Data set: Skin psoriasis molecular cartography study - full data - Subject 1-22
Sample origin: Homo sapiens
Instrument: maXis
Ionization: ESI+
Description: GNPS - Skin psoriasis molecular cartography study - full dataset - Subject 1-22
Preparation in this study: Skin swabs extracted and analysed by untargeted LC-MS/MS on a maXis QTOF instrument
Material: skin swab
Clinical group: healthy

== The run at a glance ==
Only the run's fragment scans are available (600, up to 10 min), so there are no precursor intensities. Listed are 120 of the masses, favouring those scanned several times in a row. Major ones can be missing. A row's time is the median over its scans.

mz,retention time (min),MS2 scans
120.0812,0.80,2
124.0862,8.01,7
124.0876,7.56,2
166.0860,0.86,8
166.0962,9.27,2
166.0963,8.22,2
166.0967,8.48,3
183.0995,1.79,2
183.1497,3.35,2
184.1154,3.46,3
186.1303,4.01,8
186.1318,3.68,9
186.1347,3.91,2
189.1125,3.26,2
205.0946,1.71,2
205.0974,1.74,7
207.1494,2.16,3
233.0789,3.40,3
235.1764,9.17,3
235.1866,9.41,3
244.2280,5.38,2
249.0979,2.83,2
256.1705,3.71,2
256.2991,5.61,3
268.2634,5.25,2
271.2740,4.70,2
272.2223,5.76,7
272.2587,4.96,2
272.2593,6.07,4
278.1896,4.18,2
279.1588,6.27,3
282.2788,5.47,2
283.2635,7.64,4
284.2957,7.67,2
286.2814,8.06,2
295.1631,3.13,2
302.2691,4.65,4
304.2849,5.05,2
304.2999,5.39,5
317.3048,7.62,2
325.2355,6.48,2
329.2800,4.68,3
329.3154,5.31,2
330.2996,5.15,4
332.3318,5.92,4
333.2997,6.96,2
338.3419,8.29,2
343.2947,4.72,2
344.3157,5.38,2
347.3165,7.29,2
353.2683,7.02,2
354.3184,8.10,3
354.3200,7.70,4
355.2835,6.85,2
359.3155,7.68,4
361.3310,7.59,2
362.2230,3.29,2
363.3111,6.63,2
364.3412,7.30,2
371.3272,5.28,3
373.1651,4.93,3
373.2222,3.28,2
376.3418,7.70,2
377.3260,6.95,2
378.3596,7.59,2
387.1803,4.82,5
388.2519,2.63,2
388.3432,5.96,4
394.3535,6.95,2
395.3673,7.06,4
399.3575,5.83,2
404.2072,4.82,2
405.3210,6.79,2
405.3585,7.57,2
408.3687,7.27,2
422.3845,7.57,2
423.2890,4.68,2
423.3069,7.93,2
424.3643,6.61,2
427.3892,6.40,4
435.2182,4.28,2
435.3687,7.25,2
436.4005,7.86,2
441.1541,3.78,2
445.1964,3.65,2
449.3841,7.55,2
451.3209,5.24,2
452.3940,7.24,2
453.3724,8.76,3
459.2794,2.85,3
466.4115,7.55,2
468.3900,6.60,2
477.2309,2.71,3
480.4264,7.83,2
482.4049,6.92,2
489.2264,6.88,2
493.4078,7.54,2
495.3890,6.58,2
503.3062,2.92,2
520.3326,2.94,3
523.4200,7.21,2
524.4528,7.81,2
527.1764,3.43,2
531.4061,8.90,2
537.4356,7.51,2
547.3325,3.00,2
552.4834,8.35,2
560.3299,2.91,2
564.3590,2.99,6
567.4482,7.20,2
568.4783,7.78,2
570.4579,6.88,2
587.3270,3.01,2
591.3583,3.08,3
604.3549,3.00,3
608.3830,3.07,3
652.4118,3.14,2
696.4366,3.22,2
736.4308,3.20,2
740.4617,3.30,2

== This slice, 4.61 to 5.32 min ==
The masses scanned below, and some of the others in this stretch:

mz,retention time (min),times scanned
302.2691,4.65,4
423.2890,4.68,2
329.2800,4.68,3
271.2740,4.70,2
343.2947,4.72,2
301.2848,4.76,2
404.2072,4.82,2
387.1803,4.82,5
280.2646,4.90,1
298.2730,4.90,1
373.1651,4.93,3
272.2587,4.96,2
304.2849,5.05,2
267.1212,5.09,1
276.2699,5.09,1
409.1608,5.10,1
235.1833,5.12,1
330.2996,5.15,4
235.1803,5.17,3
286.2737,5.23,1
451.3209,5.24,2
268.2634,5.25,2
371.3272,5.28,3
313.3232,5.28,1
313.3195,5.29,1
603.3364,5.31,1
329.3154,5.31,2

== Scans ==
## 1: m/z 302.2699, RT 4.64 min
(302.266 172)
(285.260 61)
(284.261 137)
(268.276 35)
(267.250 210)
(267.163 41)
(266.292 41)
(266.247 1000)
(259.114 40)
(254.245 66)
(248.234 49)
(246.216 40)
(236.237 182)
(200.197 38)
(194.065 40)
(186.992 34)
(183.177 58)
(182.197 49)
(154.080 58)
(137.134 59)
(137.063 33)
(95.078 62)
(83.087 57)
C17H36NO3+; most likely C17H35NO3 as [M+H]+. No structure assigned. A better scan would help confirm this. (p = 0.74).
Assigned peaks: 83.087: C6H11+; 137.134: C10H17+; 236.237: C16H30N+; 266.247: C17H32NO+ loss of 2 H2O; 302.266: C17H36NO3+ (precursor)

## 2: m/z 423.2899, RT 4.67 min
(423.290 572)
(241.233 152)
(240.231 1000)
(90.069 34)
Likely CCCCCCCCCCCC(=O)NCCC[N+](C)(C)CC(O)CS(=O)(=O)[O-] or a close isomer (C20H42N2O5S, [M+H]+). (p = 0.76). Class: Fatty Acyls. A better scan would help confirm this.
Assigned peaks: 240.231: C15H30NO+; 423.290: C20H43N2O5S+ (precursor)

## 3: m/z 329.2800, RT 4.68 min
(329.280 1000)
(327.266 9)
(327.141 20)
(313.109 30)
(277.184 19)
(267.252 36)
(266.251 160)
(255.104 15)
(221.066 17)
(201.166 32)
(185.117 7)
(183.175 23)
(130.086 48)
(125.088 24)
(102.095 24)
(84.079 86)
The ion is C18H37N2O3+.

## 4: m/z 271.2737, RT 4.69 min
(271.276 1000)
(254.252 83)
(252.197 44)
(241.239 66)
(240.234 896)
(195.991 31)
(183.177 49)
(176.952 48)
Tentatively putrescine-C12:0, CCCCCCCCCCCC(=O)NCCCCN or a related isomer (C16H34N2O, [M+H]+). A better scan would help confirm this. (p = 0.69).
Assigned peaks: 240.234: C15H30NO+ loss of CH5N; 271.276: C16H35N2O+ (precursor)

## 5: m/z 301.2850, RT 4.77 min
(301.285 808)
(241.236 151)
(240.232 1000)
Likely lauramidopropyl dimethylamine oxide, CCCCCCCCCCCC(=O)NCCC[N+](C)(C)[O-] or a close isomer (C17H36N2O2, [M+H]+). (p = 0.76). Class: Fatty Acyls.
Assigned peaks: 240.232: C15H30NO+ loss of C2H7NO; 301.285: C17H37N2O2+ (precursor)

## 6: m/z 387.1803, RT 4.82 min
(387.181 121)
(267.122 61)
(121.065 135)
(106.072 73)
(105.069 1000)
[M+H]+ of C22H26O6; best candidate, uncertain: Cc1ccc(C2OC3COC(c4ccc(C)cc4)OC3C(C(O)CO)O2)cc1. (p = 0.50).
Possible structures for C22H26O6 [M+H]+ (probability): Cc1ccc(C2OC3COC(c4ccc(C)cc4)OC3C(C(O)CO)O2)cc1 (0.50); Cc1ccc(C2OCC(C3OC(c4ccc(C)cc4)OC3C(O)CO)O2)cc1 (0.05); Cc1ccc(C2OCC(C(O)C(O)C3COC(c4ccc(C)cc4)O3)O2)cc1 (0.04); something else (0.41)
Assigned peaks: 105.069: C8H9+; 121.065: C8H9O+; 267.122: C14H19O5+; 387.181: C22H27O6+ (precursor)

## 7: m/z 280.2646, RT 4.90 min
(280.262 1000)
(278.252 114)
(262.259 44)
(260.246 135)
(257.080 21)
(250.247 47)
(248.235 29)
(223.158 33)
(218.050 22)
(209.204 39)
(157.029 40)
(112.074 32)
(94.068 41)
Best ion formula, uncertain: C18H34NO+. A better scan would help confirm this.

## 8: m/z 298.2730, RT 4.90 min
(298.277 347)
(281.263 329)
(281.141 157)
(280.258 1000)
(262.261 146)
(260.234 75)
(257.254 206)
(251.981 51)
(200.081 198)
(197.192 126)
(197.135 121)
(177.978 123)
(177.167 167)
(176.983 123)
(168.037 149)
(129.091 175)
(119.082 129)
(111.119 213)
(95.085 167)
The ion is C18H36NO2+. Some main peaks are unassigned, so the spectrum may be mixed.

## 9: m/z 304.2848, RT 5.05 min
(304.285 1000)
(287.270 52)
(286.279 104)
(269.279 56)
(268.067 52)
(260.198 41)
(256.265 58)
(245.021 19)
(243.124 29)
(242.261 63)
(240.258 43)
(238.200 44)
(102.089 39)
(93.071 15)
Best ion formula, uncertain: C17H38NO3+. A better scan would help confirm this.

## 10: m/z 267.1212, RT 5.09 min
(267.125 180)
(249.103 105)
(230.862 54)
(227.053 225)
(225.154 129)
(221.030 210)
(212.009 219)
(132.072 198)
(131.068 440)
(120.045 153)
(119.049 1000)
The ion is C14H19O5+. A better scan would help confirm this. Some main peaks are unassigned, so the spectrum may be mixed.

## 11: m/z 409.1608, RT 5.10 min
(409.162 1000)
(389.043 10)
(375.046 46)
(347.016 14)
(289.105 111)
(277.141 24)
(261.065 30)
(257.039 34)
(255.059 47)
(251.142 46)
Best ion formula, uncertain: C22H26NaO6+. A better scan would help confirm this. (p = 0.72).
Assigned peaks: 277.141: C14H22NaO4+; 409.162: C22H26NaO6+ (precursor)

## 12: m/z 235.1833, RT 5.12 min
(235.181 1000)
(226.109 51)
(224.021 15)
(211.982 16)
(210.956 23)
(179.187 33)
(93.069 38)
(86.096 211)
Low-mass fragments fit 86.096 C5H12N+. Commonly read as 86.096 (leucine or isoleucine immonium), though other structures fit. Candidate ion formulas, none certain: C11H27N2OS+ 0.12.

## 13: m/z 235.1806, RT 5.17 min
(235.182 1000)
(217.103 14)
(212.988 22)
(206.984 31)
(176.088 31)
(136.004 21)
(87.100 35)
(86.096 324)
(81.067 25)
C14H23N2O+; most likely C14H22N2O as [M+H]+. No structure assigned. (p = 0.85). Class: Benzene and substituted derivatives.
Assigned peaks: 86.096: C5H12N+; 235.182: C14H23N2O+ (precursor)

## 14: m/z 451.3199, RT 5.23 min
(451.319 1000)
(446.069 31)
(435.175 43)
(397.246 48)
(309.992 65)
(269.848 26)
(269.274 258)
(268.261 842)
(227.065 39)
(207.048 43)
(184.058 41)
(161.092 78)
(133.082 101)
C22H47N2O5S+; most likely C22H46N2O5S as [M+H]+. No structure assigned. (p = 0.80).
Possible structures (probability): CCCCCCCCCCCCCC(=O)NCCC[N+](C)(C)CC(O)CS(=O)(=O)[O-] as [M+H]+ (0.44); CCCCCCCCCCCCNC(=O)CCCC[N+](C)(C)CC(O)CS(=O)(=O)O as [M]+ (0.04); CCCCCCCCCCCCC(=O)CCCC(N)[N+](C)(C)CC(O)CS(=O)(=O)O as [M]+ (0.03); something else (0.49)
Assigned peaks: 161.092: C6H13N2O3+; 207.048: C11H11O2S+; 268.261: C17H34NO+; 451.319: C22H47N2O5S+ (precursor)

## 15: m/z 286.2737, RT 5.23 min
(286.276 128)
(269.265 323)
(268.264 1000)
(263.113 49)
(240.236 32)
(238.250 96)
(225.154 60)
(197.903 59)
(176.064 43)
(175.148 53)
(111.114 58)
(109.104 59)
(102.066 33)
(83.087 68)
The ion is C17H36NO2+. A better scan would help confirm this. (p = 0.98).
Possible structures for C17H35NO2 [M+H]+ (probability): 3-hydroxy-N-methylhexadecanamide, CCCCCCCCCCCCCC(O)CC(=O)NC (0.10); something else (0.90)
Assigned peaks: 268.264: C17H34NO+ loss of H2O; 286.276: C17H36NO2+ (precursor)

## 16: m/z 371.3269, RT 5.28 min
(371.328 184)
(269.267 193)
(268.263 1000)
Best ion formula, uncertain: C21H43N2O3+. (p = 0.77).
Assigned peaks: 268.263: C17H34NO+; 371.328: C21H43N2O3+ (precursor)

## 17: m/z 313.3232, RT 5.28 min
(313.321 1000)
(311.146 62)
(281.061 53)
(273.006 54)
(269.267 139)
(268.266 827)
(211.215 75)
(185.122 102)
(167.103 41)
Best ion formula, uncertain: C19H41N2O+. A better scan would help confirm this.

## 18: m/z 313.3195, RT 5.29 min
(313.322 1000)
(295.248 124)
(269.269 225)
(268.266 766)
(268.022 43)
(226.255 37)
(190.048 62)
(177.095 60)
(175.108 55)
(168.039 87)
The ion is C19H41N2O+. A better scan would help confirm this.

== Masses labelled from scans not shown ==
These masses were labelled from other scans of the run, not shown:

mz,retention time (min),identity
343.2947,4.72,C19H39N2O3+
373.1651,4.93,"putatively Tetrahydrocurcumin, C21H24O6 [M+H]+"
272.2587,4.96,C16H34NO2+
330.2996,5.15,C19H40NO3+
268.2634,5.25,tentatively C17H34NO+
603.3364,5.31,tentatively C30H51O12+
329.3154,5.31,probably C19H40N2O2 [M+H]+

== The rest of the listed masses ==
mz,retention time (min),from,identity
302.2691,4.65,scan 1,probably C17H35NO3 [M+H]+
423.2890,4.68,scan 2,"likely CCCCCCCCCCCC(=O)NCCC[N+](C)(C)CC(O)CS(=O)(=O)[O-] or an isomer, C20H42N2O5S [M+H]+, usually a lab contaminant"
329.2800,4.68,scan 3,probably C18H37N2O3+
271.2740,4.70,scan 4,"tentatively putrescine-C12:0 or an isomer, C16H34N2O [M+H]+"
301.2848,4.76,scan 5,"likely lauramidopropyl dimethylamine oxide or an isomer, C17H36N2O2 [M+H]+, usually a lab contaminant"
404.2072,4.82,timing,probably [M+NH4]+ of the molecule that gives 387.1803 (C22H26O6)
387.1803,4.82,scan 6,"tentatively Cc1ccc(C2OC3COC(c4ccc(C)cc4)OC3C(C(O)CO)O2)cc1, C22H26O6 [M+H]+"
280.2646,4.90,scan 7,tentatively C18H34NO+
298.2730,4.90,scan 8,probably C18H36NO2+ (the spectrum may be mixed)
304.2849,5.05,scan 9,tentatively C17H38NO3+
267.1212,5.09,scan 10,probably C14H19O5+ (the spectrum may be mixed)
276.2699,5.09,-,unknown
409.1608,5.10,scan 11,tentatively C22H26NaO6+
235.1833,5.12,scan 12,unknown
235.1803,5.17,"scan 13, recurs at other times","probably C14H22N2O [M+H]+ (perhaps background, or a peak's tail)"
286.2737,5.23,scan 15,probably C17H36NO2+
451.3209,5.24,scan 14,probably C22H46N2O5S [M+H]+
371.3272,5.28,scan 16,tentatively C21H43N2O3+
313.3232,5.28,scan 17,tentatively C19H41N2O+
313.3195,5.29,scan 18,probably C19H41N2O+

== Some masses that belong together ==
- At 4.82 min, 2 masses probably come from one molecule, tentatively Cc1ccc(C2OC3COC(c4ccc(C)cc4)OC3C(C(O)CO)O2)cc1 (C22H26O6): 387.1803 [M+H]+ and 404.2072 [M+NH4]+.